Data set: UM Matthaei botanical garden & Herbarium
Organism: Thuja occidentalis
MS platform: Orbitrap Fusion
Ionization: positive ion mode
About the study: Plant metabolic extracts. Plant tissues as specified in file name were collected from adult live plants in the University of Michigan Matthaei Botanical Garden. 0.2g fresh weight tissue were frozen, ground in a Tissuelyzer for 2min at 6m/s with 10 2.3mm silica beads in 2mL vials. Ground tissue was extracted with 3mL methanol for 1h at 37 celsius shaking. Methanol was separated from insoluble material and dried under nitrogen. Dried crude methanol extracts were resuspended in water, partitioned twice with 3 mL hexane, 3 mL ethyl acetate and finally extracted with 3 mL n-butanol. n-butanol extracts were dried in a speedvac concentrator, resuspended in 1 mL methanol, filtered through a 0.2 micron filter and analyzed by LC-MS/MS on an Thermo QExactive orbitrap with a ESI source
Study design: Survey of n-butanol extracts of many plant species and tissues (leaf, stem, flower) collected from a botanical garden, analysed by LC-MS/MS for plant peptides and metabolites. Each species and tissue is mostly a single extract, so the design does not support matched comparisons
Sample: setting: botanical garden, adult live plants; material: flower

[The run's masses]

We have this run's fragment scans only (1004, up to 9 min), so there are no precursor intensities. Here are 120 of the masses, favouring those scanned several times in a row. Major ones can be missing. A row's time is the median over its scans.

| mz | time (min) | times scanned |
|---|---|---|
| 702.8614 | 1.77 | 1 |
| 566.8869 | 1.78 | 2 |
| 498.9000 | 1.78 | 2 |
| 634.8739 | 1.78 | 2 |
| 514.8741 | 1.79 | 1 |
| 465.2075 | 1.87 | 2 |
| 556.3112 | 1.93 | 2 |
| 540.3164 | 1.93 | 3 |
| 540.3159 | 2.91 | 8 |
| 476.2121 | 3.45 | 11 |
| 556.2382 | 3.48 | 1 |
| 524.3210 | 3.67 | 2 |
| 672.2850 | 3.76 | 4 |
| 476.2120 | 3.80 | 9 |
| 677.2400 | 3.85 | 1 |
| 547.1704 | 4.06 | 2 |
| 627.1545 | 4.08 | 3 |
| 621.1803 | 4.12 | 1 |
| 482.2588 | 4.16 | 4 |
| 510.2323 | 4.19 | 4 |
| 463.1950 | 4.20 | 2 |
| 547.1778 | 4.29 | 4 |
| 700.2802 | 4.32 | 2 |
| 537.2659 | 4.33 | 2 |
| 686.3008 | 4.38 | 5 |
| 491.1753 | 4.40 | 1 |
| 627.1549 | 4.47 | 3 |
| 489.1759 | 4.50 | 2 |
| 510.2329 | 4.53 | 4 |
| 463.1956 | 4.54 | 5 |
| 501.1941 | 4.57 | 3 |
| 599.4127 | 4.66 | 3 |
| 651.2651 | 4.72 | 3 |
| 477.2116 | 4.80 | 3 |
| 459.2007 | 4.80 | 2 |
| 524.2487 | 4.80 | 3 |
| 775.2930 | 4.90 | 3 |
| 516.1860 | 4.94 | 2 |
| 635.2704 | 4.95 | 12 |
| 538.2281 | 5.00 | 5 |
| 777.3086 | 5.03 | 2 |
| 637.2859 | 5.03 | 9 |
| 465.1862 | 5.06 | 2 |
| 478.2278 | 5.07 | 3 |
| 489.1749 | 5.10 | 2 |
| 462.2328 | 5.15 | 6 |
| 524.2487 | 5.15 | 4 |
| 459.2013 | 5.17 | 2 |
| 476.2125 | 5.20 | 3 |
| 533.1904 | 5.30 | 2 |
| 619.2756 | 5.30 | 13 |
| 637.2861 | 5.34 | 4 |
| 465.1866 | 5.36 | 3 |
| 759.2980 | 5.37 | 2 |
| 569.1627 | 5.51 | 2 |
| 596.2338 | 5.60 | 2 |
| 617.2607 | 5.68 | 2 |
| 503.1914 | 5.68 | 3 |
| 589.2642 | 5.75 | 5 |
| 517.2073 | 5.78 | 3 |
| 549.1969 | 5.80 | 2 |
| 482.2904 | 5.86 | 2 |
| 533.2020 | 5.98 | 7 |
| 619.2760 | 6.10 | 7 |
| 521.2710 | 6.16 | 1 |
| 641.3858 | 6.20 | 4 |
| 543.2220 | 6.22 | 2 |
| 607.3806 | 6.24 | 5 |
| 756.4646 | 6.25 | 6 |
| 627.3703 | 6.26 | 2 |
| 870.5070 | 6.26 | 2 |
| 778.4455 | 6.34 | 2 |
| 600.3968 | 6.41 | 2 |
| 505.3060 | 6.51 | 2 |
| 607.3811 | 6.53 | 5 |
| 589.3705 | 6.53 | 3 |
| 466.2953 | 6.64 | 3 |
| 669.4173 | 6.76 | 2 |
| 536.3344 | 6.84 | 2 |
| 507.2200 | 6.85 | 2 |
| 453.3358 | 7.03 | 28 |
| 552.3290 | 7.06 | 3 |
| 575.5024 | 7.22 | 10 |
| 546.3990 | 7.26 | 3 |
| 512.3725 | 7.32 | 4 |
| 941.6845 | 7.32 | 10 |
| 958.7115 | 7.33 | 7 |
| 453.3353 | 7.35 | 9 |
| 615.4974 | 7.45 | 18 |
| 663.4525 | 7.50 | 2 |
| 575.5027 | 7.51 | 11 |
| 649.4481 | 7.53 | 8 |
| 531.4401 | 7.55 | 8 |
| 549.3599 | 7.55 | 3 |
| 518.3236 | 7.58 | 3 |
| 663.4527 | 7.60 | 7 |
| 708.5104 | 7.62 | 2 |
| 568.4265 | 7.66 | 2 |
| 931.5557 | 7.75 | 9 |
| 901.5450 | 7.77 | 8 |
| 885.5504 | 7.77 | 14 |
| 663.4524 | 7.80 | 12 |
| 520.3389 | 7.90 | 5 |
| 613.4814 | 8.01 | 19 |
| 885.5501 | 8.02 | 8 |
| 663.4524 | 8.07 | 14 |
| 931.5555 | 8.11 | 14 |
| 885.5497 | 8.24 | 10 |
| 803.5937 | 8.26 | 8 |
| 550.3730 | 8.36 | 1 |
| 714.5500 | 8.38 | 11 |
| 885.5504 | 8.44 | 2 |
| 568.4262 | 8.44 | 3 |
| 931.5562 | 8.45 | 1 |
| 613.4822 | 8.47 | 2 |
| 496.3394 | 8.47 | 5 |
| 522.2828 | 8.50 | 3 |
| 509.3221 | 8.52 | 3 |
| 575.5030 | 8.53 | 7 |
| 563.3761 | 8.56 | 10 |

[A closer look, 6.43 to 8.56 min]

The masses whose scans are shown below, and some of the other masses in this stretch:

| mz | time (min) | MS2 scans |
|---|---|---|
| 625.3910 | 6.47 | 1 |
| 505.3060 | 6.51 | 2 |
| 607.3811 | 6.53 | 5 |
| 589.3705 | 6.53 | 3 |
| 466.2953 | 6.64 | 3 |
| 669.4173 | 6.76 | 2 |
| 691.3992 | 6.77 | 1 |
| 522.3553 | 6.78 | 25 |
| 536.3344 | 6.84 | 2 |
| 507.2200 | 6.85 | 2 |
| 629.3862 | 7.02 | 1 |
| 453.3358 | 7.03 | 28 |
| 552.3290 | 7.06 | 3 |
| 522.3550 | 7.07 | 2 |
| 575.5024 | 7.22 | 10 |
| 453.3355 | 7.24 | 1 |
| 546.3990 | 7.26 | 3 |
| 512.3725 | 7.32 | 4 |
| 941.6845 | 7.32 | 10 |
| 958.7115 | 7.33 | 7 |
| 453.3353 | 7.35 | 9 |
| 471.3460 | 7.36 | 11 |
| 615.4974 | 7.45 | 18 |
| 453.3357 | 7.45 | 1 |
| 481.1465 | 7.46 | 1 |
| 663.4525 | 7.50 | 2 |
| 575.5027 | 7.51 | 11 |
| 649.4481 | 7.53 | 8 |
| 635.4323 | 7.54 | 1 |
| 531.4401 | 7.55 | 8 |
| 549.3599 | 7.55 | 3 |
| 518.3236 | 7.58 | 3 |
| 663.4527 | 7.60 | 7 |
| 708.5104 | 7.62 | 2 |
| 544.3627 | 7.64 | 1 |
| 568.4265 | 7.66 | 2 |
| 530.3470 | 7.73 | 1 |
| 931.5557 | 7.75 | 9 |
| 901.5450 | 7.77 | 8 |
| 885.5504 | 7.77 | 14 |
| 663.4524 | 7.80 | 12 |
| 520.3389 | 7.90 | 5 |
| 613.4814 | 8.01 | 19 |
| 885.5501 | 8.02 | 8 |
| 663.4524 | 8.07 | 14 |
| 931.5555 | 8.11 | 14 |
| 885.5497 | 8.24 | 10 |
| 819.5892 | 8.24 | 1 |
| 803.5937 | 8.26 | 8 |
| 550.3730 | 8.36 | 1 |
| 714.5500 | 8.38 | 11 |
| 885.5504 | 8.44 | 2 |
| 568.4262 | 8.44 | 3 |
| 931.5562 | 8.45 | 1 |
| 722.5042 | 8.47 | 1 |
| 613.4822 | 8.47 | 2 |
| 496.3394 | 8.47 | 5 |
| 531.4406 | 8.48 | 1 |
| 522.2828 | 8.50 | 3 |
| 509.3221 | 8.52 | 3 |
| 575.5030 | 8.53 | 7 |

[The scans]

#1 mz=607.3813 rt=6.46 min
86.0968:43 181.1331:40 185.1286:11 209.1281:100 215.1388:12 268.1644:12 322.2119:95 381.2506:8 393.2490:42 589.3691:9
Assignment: Tentative composition C30H51N6O7+.
Chance of each structure for C30H50N6O7 [M+H]+: fusahexin, CC(C)CC1NC(=O)C(C)NC(=O)C(CC(C)C)NC(=O)C(CC(C)C)NC(=O)C2CCC3OC(C)C(NC1=O)C(=O)N32 (0.10); CCC(C)C1NC(=O)C2CC=CN2C(=O)C(C(C)O)NC(=O)C(CC(C)C)NC(=O)C(C)NC(=O)C(CC(C)C)NC1=O (in silico) (0.07); something else (0.83)
Fragment ions: 86.0968 = C5H12N+; 181.1331 = C10H17N2O+; 185.1286 = C9H17N2O2+; 209.1281 = C11H17N2O2+; 215.1388 = C10H19N2O3+; 322.2119 = C17H28N3O3+; 381.2506 = C19H33N4O4+; 393.2490 = C20H33N4O4+; 589.3691 = C30H49N6O6+ (H2O lost)

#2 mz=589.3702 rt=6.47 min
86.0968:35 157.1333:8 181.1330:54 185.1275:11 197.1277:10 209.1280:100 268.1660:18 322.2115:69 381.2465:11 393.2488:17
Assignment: Tentative composition C30H49N6O6+.
Fragment ions: 86.0968 = C5H12N+; 157.1333 = C8H17N2O+; 181.1330 = C10H17N2O+; 197.1277 = C10H17N2O2+; 209.1280 = C11H17N2O2+; 268.1660 = C13H22N3O3+; 381.2465 = C14H33N6O6+; 393.2488 = C20H33N4O4+

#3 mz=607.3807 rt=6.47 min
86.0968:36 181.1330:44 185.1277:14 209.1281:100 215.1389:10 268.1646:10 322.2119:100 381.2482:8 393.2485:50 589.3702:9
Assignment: Tentative composition C30H51N6O7+.
Chance of each structure for C30H50N6O7 [M+H]+: fusahexin, CC(C)CC1NC(=O)C(C)NC(=O)C(CC(C)C)NC(=O)C(CC(C)C)NC(=O)C2CCC3OC(C)C(NC1=O)C(=O)N32 (0.10); CCC(C)C1NC(=O)C2CC=CN2C(=O)C(C(C)O)NC(=O)C(CC(C)C)NC(=O)C(C)NC(=O)C(CC(C)C)NC1=O (in silico) (0.07); something else (0.83)
Fragment ions: 86.0968 = C5H12N+; 181.1330 = C10H17N2O+; 185.1277 = C9H17N2O2+; 209.1281 = C11H17N2O2+; 215.1389 = C10H19N2O3+; 322.2119 = C17H28N3O3+; 381.2482 = C19H33N4O4+; 393.2485 = C20H33N4O4+; 589.3702 = C30H49N6O6+ (H2O lost)

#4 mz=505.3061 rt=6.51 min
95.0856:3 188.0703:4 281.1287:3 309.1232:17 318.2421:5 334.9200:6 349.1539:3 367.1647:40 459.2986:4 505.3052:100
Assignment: Tentative composition C31H41N2O4+.
Fragment ions: 95.0856 = C7H11+; 188.0703 = C11H10NO2+; 281.1287 = C17H17N2O2+; 309.1232 = C18H17N2O3+; 318.2421 = C20H32NO2+; 349.1539 = C21H21N2O3+; 367.1647 = C21H23N2O4+; 459.2986 = C30H39N2O2+ (CH2O2 lost); 505.3052 = C31H41N2O4+ (precursor)

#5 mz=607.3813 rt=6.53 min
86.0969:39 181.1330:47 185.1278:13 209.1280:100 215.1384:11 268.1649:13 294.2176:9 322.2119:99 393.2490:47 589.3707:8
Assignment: Tentative composition C30H51N6O7+.
Chance of each structure for C30H50N6O7 [M+H]+: fusahexin, CC(C)CC1NC(=O)C(C)NC(=O)C(CC(C)C)NC(=O)C(CC(C)C)NC(=O)C2CCC3OC(C)C(NC1=O)C(=O)N32 (0.10); CCC(C)C1NC(=O)C2CC=CN2C(=O)C(C(C)O)NC(=O)C(CC(C)C)NC(=O)C(C)NC(=O)C(CC(C)C)NC1=O (in silico) (0.07); something else (0.83)
Fragment ions: 86.0969 = C5H12N+; 181.1330 = C10H17N2O+; 185.1278 = C9H17N2O2+; 209.1280 = C11H17N2O2+; 215.1384 = C10H19N2O3+; 268.1649 = C13H22N3O3+; 294.2176 = C16H28N3O2+; 322.2119 = C17H28N3O3+; 393.2490 = C20H33N4O4+; 589.3707 = C30H49N6O6+ (H2O lost)

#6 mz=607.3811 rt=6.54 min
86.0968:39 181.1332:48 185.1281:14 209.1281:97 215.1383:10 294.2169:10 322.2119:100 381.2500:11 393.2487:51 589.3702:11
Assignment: Tentative composition C30H51N6O7+.
Chance of each structure for C30H50N6O7 [M+H]+: fusahexin, CC(C)CC1NC(=O)C(C)NC(=O)C(CC(C)C)NC(=O)C(CC(C)C)NC(=O)C2CCC3OC(C)C(NC1=O)C(=O)N32 (0.10); CCC(C)C1NC(=O)C2CC=CN2C(=O)C(C(C)O)NC(=O)C(CC(C)C)NC(=O)C(C)NC(=O)C(CC(C)C)NC1=O (in silico) (0.07); something else (0.83)
Fragment ions: 86.0968 = C5H12N+; 181.1332 = C10H17N2O+; 185.1281 = C9H17N2O2+; 209.1281 = C11H17N2O2+; 215.1383 = C10H19N2O3+; 294.2169 = C16H28N3O2+; 322.2119 = C17H28N3O3+; 381.2500 = C19H33N4O4+; 393.2487 = C20H33N4O4+; 589.3702 = C30H49N6O6+ (H2O lost)

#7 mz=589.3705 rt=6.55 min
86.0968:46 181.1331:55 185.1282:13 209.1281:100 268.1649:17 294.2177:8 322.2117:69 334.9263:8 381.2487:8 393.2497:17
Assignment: Tentative composition C30H49N6O6+.
Fragment ions: 86.0968 = C5H12N+; 181.1331 = C10H17N2O+; 185.1282 = C9H17N2O2+; 209.1281 = C11H17N2O2+; 268.1649 = C13H22N3O3+; 294.2177 = C16H28N3O2+; 322.2117 = C17H28N3O3+; 381.2487 = C19H33N4O4+; 393.2497 = C20H33N4O4+

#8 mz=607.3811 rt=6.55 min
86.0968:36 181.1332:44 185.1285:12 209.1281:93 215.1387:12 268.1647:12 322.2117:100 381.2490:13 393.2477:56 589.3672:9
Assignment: Tentative composition C30H51N6O7+.
Chance of each structure for C30H50N6O7 [M+H]+: fusahexin, CC(C)CC1NC(=O)C(C)NC(=O)C(CC(C)C)NC(=O)C(CC(C)C)NC(=O)C2CCC3OC(C)C(NC1=O)C(=O)N32 (0.10); CCC(C)C1NC(=O)C2CC=CN2C(=O)C(C(C)O)NC(=O)C(CC(C)C)NC(=O)C(C)NC(=O)C(CC(C)C)NC1=O (in silico) (0.07); something else (0.83)
Fragment ions: 86.0968 = C5H12N+; 181.1332 = C10H17N2O+; 185.1285 = C9H17N2O2+; 209.1281 = C11H17N2O2+; 215.1387 = C10H19N2O3+; 268.1647 = C13H22N3O3+; 322.2117 = C17H28N3O3+; 381.2490 = C19H33N4O4+

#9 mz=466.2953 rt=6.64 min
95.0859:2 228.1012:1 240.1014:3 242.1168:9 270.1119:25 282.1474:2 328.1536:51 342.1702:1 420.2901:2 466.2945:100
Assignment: The ion is C29H40NO4+.
Fragment ions: 95.0859 = C7H11+; 240.1014 = C15H14NO2+; 242.1168 = C15H16NO2+; 270.1119 = C16H16NO3+; 328.1536 = C19H22NO4+; 466.2945 = C29H40NO4+ (precursor)

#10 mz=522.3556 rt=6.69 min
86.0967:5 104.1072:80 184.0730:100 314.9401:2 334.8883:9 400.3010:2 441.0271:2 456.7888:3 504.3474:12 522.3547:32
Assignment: lysophosphatidylcholine; LPC 18:1; C26H52NO7P; [M+H]+. The chain is known only by its carbons and double bonds.
Fragment ions: 86.0967 = C5H12N+; 104.1072 = C5H14NO+; 184.0730 = C5H15NO4P+; 504.3474 = C26H51NO6P+ (H2O lost); 522.3547 = C26H53NO7P+ (precursor)

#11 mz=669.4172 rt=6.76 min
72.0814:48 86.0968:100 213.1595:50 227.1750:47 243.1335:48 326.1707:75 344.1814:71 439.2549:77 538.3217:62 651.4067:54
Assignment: C32H57N6O9+; most likely C32H56N6O9 as [M+H]+. No structure assigned.
Fragment ions: 72.0814 = C4H10N+; 86.0968 = C5H12N+; 213.1595 = C11H21N2O2+; 227.1750 = C12H23N2O2+; 243.1335 = C11H19N2O4+; 326.1707 = C15H24N3O5+; 344.1814 = C15H26N3O6+; 439.2549 = C21H35N4O6+; 538.3217 = C26H44N5O7+; 651.4067 = C32H55N6O8+ (H2O lost)

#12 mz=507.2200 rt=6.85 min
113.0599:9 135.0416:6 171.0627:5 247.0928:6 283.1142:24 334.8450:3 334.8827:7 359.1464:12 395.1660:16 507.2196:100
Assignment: C24H36NaO10+; most likely C24H36O10 as [M+Na]+. No structure assigned.
Fragment ions: 113.0599 = C6H9O2+; 135.0416 = C6H8NaO2+; 171.0627 = C6H12NaO4+; 283.1142 = C12H20NaO6+; 359.1464 = C18H24NaO6+; 395.1660 = C18H28NaO8+; 507.2196 = C24H36NaO10+ (precursor)

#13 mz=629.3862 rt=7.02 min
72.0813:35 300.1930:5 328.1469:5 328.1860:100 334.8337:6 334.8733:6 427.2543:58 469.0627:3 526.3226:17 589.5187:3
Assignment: Tentative composition C29H53N6O9+.
Fragment ions: 72.0813 = C4H10N+; 328.1469 = C9H22N5O8+; 328.1860 = C15H26N3O5+; 427.2543 = C20H35N4O6+; 526.3226 = C25H44N5O7+

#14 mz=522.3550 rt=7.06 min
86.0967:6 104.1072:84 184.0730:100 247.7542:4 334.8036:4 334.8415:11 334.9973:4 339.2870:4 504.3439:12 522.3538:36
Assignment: lysophosphatidylcholine; LPC 18:1; C26H52NO7P; [M+H]+.
Fragment ions: 86.0967 = C5H12N+; 104.1072 = C5H14NO+; 184.0730 = C5H15NO4P+; 504.3439 = C26H51NO6P+ (H2O lost); 522.3538 = C26H53NO7P+ (precursor)

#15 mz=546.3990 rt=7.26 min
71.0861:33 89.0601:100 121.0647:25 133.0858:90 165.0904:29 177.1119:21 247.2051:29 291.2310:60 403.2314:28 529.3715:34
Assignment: The ion is C29H56NO8+.
Fragment ions: 71.0861 = C5H11+; 121.0647 = C8H9O+; 165.0904 = C10H13O2+; 247.2051 = C17H27O+; 291.2310 = C19H31O2+; 403.2314 = C20H35O8+; 529.3715 = C29H53O8+ (NH3 lost)

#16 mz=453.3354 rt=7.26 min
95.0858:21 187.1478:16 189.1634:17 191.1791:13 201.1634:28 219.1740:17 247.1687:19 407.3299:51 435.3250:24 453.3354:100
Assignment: The ion is C30H45O3+. Likely class: Prenol lipids.
Fragment ions: 95.0858 = C7H11+; 187.1478 = C14H19+; 189.1634 = C14H21+; 191.1791 = C14H23+; 201.1634 = C15H21+; 219.1740 = C15H23O+; 247.1687 = C16H23O2+; 407.3299 = C29H43O+ (CH2O2 lost); 435.3250 = C30H43O2+ (H2O lost); 453.3354 = C30H45O3+ (precursor)

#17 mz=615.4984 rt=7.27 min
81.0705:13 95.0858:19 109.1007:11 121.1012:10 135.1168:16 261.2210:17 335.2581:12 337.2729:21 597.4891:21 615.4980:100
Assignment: C39H67O5+; most likely C39H66O5 as [M+H]+. No structure assigned. Likely class: Glycerolipids.
Fragment ions: 81.0705 = C6H9+; 95.0858 = C7H11+; 109.1007 = C8H13+; 121.1012 = C9H13+; 135.1168 = C10H15+; 261.2210 = C18H29O+; 335.2581 = C21H35O3+; 337.2729 = C21H37O3+; 597.4891 = C39H65O4+ (H2O lost); 615.4980 = C39H67O5+ (precursor)

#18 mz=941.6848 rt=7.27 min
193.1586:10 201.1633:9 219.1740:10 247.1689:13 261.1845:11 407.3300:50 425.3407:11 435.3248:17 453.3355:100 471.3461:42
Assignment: The ion is C60H93O8+. Likely class: Prenol lipids.
Fragment ions: 193.1586 = C13H21O+; 201.1633 = C15H21+; 219.1740 = C15H23O+; 247.1689 = C16H23O2+; 261.1845 = C17H25O2+; 407.3300 = C29H43O+; 425.3407 = C29H45O2+; 435.3248 = C30H43O2+; 453.3355 = C30H45O3+; 471.3461 = C30H47O4+

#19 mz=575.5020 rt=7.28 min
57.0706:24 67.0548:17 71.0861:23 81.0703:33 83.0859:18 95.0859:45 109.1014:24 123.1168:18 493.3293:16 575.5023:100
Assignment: C37H67O4+; most likely C37H68O5 as [M+H-H2O]+. No structure assigned.
Fragment ions: 57.0706 = C4H9+; 67.0548 = C5H7+; 71.0861 = C5H11+; 81.0703 = C6H9+; 83.0859 = C6H11+; 95.0859 = C7H11+; 109.1014 = C8H13+; 123.1168 = C9H15+; 575.5023 = C37H67O4+ (precursor)

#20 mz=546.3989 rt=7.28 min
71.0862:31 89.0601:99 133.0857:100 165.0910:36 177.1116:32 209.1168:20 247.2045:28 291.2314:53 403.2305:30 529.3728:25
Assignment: The ion is C29H56NO8+.
Fragment ions: 71.0862 = C5H11+; 165.0910 = C10H13O2+; 209.1168 = C12H17O3+; 247.2045 = C17H27O+; 291.2314 = C19H31O2+; 529.3728 = C29H53O8+ (NH3 lost)

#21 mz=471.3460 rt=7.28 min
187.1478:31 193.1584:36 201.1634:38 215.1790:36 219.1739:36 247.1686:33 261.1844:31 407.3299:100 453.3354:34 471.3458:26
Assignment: The ion is C30H47O4+.
Fragment ions: 187.1478 = C14H19+; 193.1584 = C13H21O+; 201.1634 = C15H21+; 215.1790 = C16H23+; 219.1739 = C15H23O+; 247.1686 = C16H23O2+; 261.1844 = C17H25O2+; 407.3299 = C29H43O+ (CH2O2 + H2O lost); 453.3354 = C30H45O3+ (H2O lost); 471.3458 = C30H47O4+ (precursor)

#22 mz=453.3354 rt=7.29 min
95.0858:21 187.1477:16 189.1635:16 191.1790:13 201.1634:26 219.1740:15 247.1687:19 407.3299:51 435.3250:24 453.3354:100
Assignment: The ion is C30H45O3+. Likely class: Prenol lipids.
Fragment ions: 95.0858 = C7H11+; 187.1477 = C14H19+; 189.1635 = C14H21+; 191.1790 = C14H23+; 201.1634 = C15H21+; 219.1740 = C15H23O+; 247.1687 = C16H23O2+; 407.3299 = C29H43O+ (CH2O2 lost); 435.3250 = C30H43O2+ (H2O lost); 453.3354 = C30H45O3+ (precursor)

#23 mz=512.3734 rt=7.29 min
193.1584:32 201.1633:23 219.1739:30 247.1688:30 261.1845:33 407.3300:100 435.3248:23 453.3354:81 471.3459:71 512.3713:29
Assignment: The ion is C32H50NO4+. This ion alone may not settle the call.
Fragment ions: 193.1584 = C13H21O+; 201.1633 = C15H21+; 219.1739 = C15H23O+; 247.1688 = C16H23O2+; 261.1845 = C17H25O2+; 407.3300 = C29H43O+; 435.3248 = C30H43O2+ (C2H7NO2 lost); 453.3354 = C30H45O3+ (C2H5NO lost); 471.3459 = C30H47O4+ (C2H3N lost); 512.3713 = C32H50NO4+ (precursor)

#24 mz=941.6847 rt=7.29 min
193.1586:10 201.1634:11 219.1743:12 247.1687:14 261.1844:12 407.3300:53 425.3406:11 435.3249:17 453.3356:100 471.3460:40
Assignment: The ion is C60H93O8+. Likely class: Prenol lipids.
Fragment ions: 193.1586 = C13H21O+; 201.1634 = C15H21+; 219.1743 = C15H23O+; 247.1687 = C16H23O2+; 261.1844 = C17H25O2+; 407.3300 = C29H43O+; 425.3406 = C29H45O2+; 435.3249 = C30H43O2+; 453.3356 = C30H45O3+; 471.3460 = C30H47O4+

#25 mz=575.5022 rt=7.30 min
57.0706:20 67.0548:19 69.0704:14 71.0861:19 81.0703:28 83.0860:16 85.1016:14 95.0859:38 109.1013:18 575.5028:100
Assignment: C37H67O4+; most likely C37H68O5 as [M+H-H2O]+. No structure assigned. Likely class: Glycerolipids.
Fragment ions: 57.0706 = C4H9+; 67.0548 = C5H7+; 69.0704 = C5H9+; 71.0861 = C5H11+; 81.0703 = C6H9+; 83.0860 = C6H11+; 85.1016 = C6H13+; 95.0859 = C7H11+; 109.1013 = C8H13+; 575.5028 = C37H67O4+ (precursor)

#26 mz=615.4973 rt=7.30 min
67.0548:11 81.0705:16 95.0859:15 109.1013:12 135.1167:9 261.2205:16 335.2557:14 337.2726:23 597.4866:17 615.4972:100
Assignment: C39H67O5+; most likely C39H66O5 as [M+H]+. No structure assigned. Likely class: Glycerolipids.
Fragment ions: 67.0548 = C5H7+; 81.0705 = C6H9+; 95.0859 = C7H11+; 109.1013 = C8H13+; 135.1167 = C10H15+; 261.2205 = C18H29O+; 337.2726 = C21H37O3+; 597.4866 = C39H65O4+ (H2O lost); 615.4972 = C39H67O5+ (precursor)

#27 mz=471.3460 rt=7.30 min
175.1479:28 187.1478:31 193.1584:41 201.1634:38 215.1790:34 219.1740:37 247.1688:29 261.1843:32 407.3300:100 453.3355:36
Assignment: The ion is C30H47O4+. Likely class: Prenol lipids.
Fragment ions: 175.1479 = C13H19+; 187.1478 = C14H19+; 193.1584 = C13H21O+; 201.1634 = C15H21+; 215.1790 = C16H23+; 219.1740 = C15H23O+; 247.1688 = C16H23O2+; 261.1843 = C17H25O2+; 407.3300 = C29H43O+ (CH2O2 + H2O lost); 453.3355 = C30H45O3+ (H2O lost)

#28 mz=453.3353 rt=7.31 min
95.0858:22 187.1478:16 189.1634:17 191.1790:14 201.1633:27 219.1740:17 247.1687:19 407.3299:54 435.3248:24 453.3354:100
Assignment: The ion is C30H45O3+. Likely class: Prenol lipids.
Fragment ions: 95.0858 = C7H11+; 187.1478 = C14H19+; 189.1634 = C14H21+; 191.1790 = C14H23+; 201.1633 = C15H21+; 219.1740 = C15H23O+; 247.1687 = C16H23O2+; 407.3299 = C29H43O+ (CH2O2 lost); 435.3248 = C30H43O2+ (H2O lost); 453.3354 = C30H45O3+ (precursor)

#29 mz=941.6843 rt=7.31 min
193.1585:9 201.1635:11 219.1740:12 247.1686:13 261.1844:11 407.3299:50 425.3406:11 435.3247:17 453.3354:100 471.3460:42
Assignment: The ion is C60H93O8+. Likely class: Prenol lipids.
Fragment ions: 193.1585 = C13H21O+; 201.1635 = C15H21+; 219.1740 = C15H23O+; 247.1686 = C16H23O2+; 261.1844 = C17H25O2+; 407.3299 = C29H43O+; 425.3406 = C29H45O2+; 435.3247 = C30H43O2+; 453.3354 = C30H45O3+; 471.3460 = C30H47O4+

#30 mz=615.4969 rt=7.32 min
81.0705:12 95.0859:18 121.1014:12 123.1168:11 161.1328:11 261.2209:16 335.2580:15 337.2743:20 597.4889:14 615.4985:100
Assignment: C39H67O5+; most likely C39H66O5 as [M+H]+. No structure assigned. Likely class: Glycerolipids.
Fragment ions: 81.0705 = C6H9+; 95.0859 = C7H11+; 121.1014 = C9H13+; 123.1168 = C9H15+; 161.1328 = C12H17+; 261.2209 = C18H29O+; 335.2580 = C21H35O3+; 337.2743 = C21H37O3+; 597.4889 = C39H65O4+ (H2O lost); 615.4985 = C39H67O5+ (precursor)

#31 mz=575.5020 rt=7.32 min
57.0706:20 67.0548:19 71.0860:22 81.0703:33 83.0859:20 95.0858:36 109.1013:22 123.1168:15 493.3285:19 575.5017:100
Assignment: C37H67O4+; most likely C37H68O5 as [M+H-H2O]+. No structure assigned. Likely class: Glycerolipids.
Fragment ions: 57.0706 = C4H9+; 67.0548 = C5H7+; 71.0860 = C5H11+; 81.0703 = C6H9+; 83.0859 = C6H11+; 95.0858 = C7H11+; 109.1013 = C8H13+; 123.1168 = C9H15+; 575.5017 = C37H67O4+ (precursor)

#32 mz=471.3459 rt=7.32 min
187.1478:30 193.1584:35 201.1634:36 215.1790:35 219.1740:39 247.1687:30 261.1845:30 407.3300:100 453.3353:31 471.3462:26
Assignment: The ion is C30H47O4+. Likely class: Prenol lipids.
Fragment ions: 187.1478 = C14H19+; 193.1584 = C13H21O+; 201.1634 = C15H21+; 215.1790 = C16H23+; 219.1740 = C15H23O+; 247.1687 = C16H23O2+; 261.1845 = C17H25O2+; 407.3300 = C29H43O+ (CH2O2 + H2O lost); 453.3353 = C30H45O3+ (H2O lost); 471.3462 = C30H47O4+ (precursor)

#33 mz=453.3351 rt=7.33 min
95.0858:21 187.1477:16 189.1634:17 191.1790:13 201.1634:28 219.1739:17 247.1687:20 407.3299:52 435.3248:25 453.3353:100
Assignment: The ion is C30H45O3+. Likely class: Prenol lipids.
Fragment ions: 95.0858 = C7H11+; 187.1477 = C14H19+; 189.1634 = C14H21+; 191.1790 = C14H23+; 201.1634 = C15H21+; 219.1739 = C15H23O+; 247.1687 = C16H23O2+; 407.3299 = C29H43O+ (CH2O2 lost); 435.3248 = C30H43O2+ (H2O lost); 453.3353 = C30H45O3+ (precursor)

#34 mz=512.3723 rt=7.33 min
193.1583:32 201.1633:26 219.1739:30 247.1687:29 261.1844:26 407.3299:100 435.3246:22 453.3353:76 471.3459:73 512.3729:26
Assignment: Tentative composition C32H50NO4+. This ion alone may not settle the call.
Fragment ions: 193.1583 = C13H21O+; 201.1633 = C15H21+; 219.1739 = C15H23O+; 247.1687 = C16H23O2+; 261.1844 = C17H25O2+; 407.3299 = C29H43O+; 435.3246 = C30H43O2+ (C2H7NO2 lost); 453.3353 = C30H45O3+ (C2H5NO lost); 471.3459 = C30H47O4+ (C2H3N lost); 512.3729 = C32H50NO4+ (precursor)

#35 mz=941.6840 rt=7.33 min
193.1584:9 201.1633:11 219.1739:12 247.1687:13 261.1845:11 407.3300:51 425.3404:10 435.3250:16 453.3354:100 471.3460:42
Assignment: The ion is C60H93O8+. Likely class: Prenol lipids.
Fragment ions: 193.1584 = C13H21O+; 201.1633 = C15H21+; 219.1739 = C15H23O+; 247.1687 = C16H23O2+; 261.1845 = C17H25O2+; 407.3300 = C29H43O+; 425.3404 = C29H45O2+; 435.3250 = C30H43O2+; 453.3354 = C30H45O3+; 471.3460 = C30H47O4+

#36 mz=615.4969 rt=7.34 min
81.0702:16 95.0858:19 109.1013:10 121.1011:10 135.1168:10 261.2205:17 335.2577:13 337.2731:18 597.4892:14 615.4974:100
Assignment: C39H67O5+; most likely C39H66O5 as [M+H]+. No structure assigned. Likely class: Glycerolipids.
Fragment ions: 81.0702 = C6H9+; 95.0858 = C7H11+; 109.1013 = C8H13+; 121.1011 = C9H13+; 135.1168 = C10H15+; 261.2205 = C18H29O+; 335.2577 = C21H35O3+; 337.2731 = C21H37O3+; 597.4892 = C39H65O4+ (H2O lost); 615.4974 = C39H67O5+ (precursor)

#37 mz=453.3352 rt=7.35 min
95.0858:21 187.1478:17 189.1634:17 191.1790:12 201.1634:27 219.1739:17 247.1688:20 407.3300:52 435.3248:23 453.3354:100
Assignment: The ion is C30H45O3+. Likely class: Prenol lipids.
Fragment ions: 95.0858 = C7H11+; 187.1478 = C14H19+; 189.1634 = C14H21+; 191.1790 = C14H23+; 201.1634 = C15H21+; 219.1739 = C15H23O+; 247.1688 = C16H23O2+; 407.3300 = C29H43O+ (CH2O2 lost); 435.3248 = C30H43O2+ (H2O lost); 453.3354 = C30H45O3+ (precursor)

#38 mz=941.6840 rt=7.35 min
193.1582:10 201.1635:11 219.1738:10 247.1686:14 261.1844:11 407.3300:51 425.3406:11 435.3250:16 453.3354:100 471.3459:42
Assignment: The ion is C60H93O8+. Likely class: Prenol lipids.
Fragment ions: 193.1582 = C13H21O+; 201.1635 = C15H21+; 219.1738 = C15H23O+; 247.1686 = C16H23O2+; 261.1844 = C17H25O2+; 407.3300 = C29H43O+; 425.3406 = C29H45O2+; 435.3250 = C30H43O2+; 453.3354 = C30H45O3+; 471.3459 = C30H47O4+

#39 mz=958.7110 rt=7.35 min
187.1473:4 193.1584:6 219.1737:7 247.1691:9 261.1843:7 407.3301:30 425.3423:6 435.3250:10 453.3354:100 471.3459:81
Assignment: C60H96NO8+; most likely C30H46O4 as [2M+NH4]+. No structure assigned. This ion alone may not settle the call.
Fragment ions: 187.1473 = C14H19+; 193.1584 = C13H21O+; 219.1737 = C15H23O+; 247.1691 = C16H23O2+; 261.1843 = C17H25O2+; 407.3301 = C29H43O+; 425.3423 = C29H45O2+; 435.3250 = C30H43O2+; 453.3354 = C30H45O3+; 471.3459 = C30H47O4+

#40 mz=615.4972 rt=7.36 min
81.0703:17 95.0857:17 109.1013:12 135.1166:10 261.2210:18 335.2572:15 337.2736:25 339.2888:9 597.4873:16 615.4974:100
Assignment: C39H67O5+; most likely C39H66O5 as [M+H]+. No structure assigned. Likely class: Glycerolipids.
Fragment ions: 81.0703 = C6H9+; 95.0857 = C7H11+; 109.1013 = C8H13+; 135.1166 = C10H15+; 261.2210 = C18H29O+; 335.2572 = C21H35O3+; 337.2736 = C21H37O3+; 339.2888 = C21H39O3+; 597.4873 = C39H65O4+ (H2O lost); 615.4974 = C39H67O5+ (precursor)

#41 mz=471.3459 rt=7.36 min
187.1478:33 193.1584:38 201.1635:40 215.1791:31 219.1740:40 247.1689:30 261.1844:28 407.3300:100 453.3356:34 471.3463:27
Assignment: The ion is C30H47O4+. Likely class: Prenol lipids.
Fragment ions: 187.1478 = C14H19+; 193.1584 = C13H21O+; 201.1635 = C15H21+; 215.1791 = C16H23+; 219.1740 = C15H23O+; 247.1689 = C16H23O2+; 261.1844 = C17H25O2+; 407.3300 = C29H43O+ (CH2O2 + H2O lost); 453.3356 = C30H45O3+ (H2O lost); 471.3463 = C30H47O4+ (precursor)

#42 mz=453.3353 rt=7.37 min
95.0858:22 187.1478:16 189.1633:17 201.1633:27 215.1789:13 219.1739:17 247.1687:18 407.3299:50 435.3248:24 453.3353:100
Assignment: Comes out with scan 39, and the two masses fit one molecule, C30H46O4, as [2M+NH4]+ there and [M+H-H2O]+ here. The ion is then C30H45O3+.
Fragment ions: 95.0858 = C7H11+; 187.1478 = C14H19+; 189.1633 = C14H21+; 201.1633 = C15H21+; 215.1789 = C16H23+; 219.1739 = C15H23O+; 247.1687 = C16H23O2+; 407.3299 = C29H43O+ (CH2O2 lost); 435.3248 = C30H43O2+ (H2O lost); 453.3353 = C30H45O3+ (precursor)

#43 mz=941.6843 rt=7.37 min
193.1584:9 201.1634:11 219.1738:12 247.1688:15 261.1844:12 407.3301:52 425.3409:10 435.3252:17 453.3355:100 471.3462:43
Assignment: Comes out with scan 39, and together they fit one molecule, C30H46O4, as [2M+NH4]+ there and [2M+H]+ here. The ion is then C60H93O8+.
Fragment ions: 193.1584 = C13H21O+; 201.1634 = C15H21+; 219.1738 = C15H23O+; 247.1688 = C16H23O2+; 261.1844 = C17H25O2+; 407.3301 = C29H43O+; 425.3409 = C29H45O2+; 435.3252 = C30H43O2+; 453.3355 = C30H45O3+; 471.3462 = C30H47O4+

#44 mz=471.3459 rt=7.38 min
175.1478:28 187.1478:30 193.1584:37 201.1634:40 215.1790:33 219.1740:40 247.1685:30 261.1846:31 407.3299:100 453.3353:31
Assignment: The ion is C30H47O4+. Likely class: Prenol lipids.
Fragment ions: 175.1478 = C13H19+; 187.1478 = C14H19+; 193.1584 = C13H21O+; 201.1634 = C15H21+; 215.1790 = C16H23+; 219.1740 = C15H23O+; 247.1685 = C16H23O2+; 261.1846 = C17H25O2+; 407.3299 = C29H43O+ (CH2O2 + H2O lost); 453.3353 = C30H45O3+ (H2O lost)

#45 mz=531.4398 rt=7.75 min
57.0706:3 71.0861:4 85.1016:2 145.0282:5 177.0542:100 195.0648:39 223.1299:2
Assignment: The ion is C34H59O4+.
Fragment ions: 145.0282 = C9H5O2+; 177.0542 = C10H9O3+; 195.0648 = C10H11O4+

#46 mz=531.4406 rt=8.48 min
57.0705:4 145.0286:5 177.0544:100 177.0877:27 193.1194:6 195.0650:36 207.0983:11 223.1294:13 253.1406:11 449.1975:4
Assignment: The ion is C34H59O4+.
Fragment ions: 57.0705 = C4H9+; 145.0286 = C9H5O2+; 177.0544 = C10H9O3+; 195.0650 = C10H11O4+

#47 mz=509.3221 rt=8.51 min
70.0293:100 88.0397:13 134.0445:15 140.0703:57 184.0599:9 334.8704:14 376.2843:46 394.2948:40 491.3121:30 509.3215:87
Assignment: C27H45N2O7+; most likely C27H44N2O7 as [M+H]+. No structure assigned. Likely class: Carboxylic acids and derivatives.
Fragment ions: 70.0293 = C3H4NO+; 88.0397 = C3H6NO2+; 134.0445 = C4H8NO4+; 140.0703 = C7H10NO2+; 184.0599 = C8H10NO4+; 376.2843 = C23H38NO3+; 394.2948 = C23H40NO4+; 491.3121 = C27H43N2O6+ (H2O lost); 509.3215 = C27H45N2O7+ (precursor)

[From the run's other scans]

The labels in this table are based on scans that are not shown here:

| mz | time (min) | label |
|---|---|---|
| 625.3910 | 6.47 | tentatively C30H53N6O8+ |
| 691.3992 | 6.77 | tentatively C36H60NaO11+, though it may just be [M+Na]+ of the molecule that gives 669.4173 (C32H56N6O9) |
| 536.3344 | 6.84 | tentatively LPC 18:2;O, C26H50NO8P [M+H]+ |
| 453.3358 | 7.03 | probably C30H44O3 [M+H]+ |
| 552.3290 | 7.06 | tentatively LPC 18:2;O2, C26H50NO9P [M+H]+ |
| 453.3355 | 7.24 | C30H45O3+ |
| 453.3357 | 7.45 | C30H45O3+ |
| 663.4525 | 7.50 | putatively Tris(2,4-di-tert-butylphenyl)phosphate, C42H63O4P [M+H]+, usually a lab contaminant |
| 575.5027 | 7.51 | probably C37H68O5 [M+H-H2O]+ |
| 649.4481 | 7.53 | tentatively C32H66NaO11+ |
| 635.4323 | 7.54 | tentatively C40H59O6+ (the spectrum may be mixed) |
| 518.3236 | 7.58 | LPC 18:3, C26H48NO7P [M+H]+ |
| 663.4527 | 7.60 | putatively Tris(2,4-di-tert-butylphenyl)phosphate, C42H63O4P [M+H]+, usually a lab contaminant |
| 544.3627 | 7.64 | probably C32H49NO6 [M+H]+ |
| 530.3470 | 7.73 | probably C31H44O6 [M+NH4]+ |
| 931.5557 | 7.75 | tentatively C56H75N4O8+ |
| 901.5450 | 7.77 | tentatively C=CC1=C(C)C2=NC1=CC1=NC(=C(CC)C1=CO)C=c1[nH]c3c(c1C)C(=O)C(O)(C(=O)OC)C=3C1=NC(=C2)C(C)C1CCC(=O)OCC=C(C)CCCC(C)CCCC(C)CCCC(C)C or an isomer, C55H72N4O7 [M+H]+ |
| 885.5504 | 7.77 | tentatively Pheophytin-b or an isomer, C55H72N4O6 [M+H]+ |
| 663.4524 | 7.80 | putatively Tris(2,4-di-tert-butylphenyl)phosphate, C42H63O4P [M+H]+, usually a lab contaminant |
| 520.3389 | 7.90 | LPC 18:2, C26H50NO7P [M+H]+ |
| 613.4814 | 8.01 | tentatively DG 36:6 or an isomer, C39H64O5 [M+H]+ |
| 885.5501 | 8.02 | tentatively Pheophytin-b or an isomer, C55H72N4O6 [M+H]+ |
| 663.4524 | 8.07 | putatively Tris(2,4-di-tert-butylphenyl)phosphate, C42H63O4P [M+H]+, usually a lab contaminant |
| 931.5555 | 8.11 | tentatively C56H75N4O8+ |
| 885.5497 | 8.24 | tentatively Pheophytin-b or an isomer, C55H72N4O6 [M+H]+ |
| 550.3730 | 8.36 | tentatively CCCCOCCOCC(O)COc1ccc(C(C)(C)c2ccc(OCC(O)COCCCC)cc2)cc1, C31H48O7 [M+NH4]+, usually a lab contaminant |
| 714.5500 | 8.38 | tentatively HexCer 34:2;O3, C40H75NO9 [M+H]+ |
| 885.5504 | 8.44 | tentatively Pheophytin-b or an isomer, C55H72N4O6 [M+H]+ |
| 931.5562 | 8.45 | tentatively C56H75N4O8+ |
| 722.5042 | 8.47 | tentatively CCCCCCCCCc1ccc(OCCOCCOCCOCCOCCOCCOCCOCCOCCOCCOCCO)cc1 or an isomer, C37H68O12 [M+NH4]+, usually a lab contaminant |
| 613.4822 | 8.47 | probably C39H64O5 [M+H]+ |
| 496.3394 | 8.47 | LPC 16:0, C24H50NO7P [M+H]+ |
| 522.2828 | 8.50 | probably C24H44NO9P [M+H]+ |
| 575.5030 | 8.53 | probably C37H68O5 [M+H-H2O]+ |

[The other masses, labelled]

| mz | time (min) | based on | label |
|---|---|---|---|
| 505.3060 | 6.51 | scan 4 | tentatively C31H41N2O4+ |
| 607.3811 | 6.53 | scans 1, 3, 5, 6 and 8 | tentatively C30H51N6O7+ |
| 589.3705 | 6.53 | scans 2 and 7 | tentatively C30H49N6O6+ |
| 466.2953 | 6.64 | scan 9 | C29H40NO4+ |
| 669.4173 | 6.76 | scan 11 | probably C32H56N6O9 [M+H]+ |
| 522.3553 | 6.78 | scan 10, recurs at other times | LPC 18:1, C26H52NO7P [M+H]+ (perhaps background, or a peak's tail) |
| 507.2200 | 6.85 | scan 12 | probably C24H36O10 [M+Na]+ |
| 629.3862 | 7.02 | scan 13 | tentatively C29H53N6O9+ |
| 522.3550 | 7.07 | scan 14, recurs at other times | LPC 18:1, C26H52NO7P [M+H]+ (perhaps background, or a peak's tail) |
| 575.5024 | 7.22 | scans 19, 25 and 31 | probably C37H68O5 [M+H-H2O]+ |
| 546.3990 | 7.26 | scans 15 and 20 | C29H56NO8+ |
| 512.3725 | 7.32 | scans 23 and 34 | probably C32H50NO4+ |
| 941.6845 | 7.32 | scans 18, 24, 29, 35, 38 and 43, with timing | probably [2M+H]+ of the molecule that gives 958.7115 (C30H46O4) |
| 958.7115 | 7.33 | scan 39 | probably C30H46O4 [2M+NH4]+ |
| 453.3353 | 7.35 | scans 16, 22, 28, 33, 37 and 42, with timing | probably [M+H-H2O]+ of the molecule that gives 958.7115 (C30H46O4) |
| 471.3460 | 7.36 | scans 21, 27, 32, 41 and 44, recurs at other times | C30H47O4+ (perhaps background, or a peak's tail) |
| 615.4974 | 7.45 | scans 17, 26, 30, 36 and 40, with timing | probably C39H66O5 [M+H]+, though it may just be [M+Na]+ of the molecule that gives 575.5027 (C37H68O5) |
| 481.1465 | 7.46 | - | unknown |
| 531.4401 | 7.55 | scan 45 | C34H59O4+ |
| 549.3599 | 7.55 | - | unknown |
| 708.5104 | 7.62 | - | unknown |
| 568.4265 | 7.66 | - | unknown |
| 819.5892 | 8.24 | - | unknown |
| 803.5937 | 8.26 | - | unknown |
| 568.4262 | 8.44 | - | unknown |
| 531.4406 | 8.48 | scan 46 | C34H59O4+ |
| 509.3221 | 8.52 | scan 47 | probably C27H44N2O7 [M+H]+ |

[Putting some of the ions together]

- At 7.33 min, 3 masses probably come from one molecule, C30H46O4: 958.7115 [2M+NH4]+, 453.3353 [M+H-H2O]+ and 941.6845 [2M+H]+.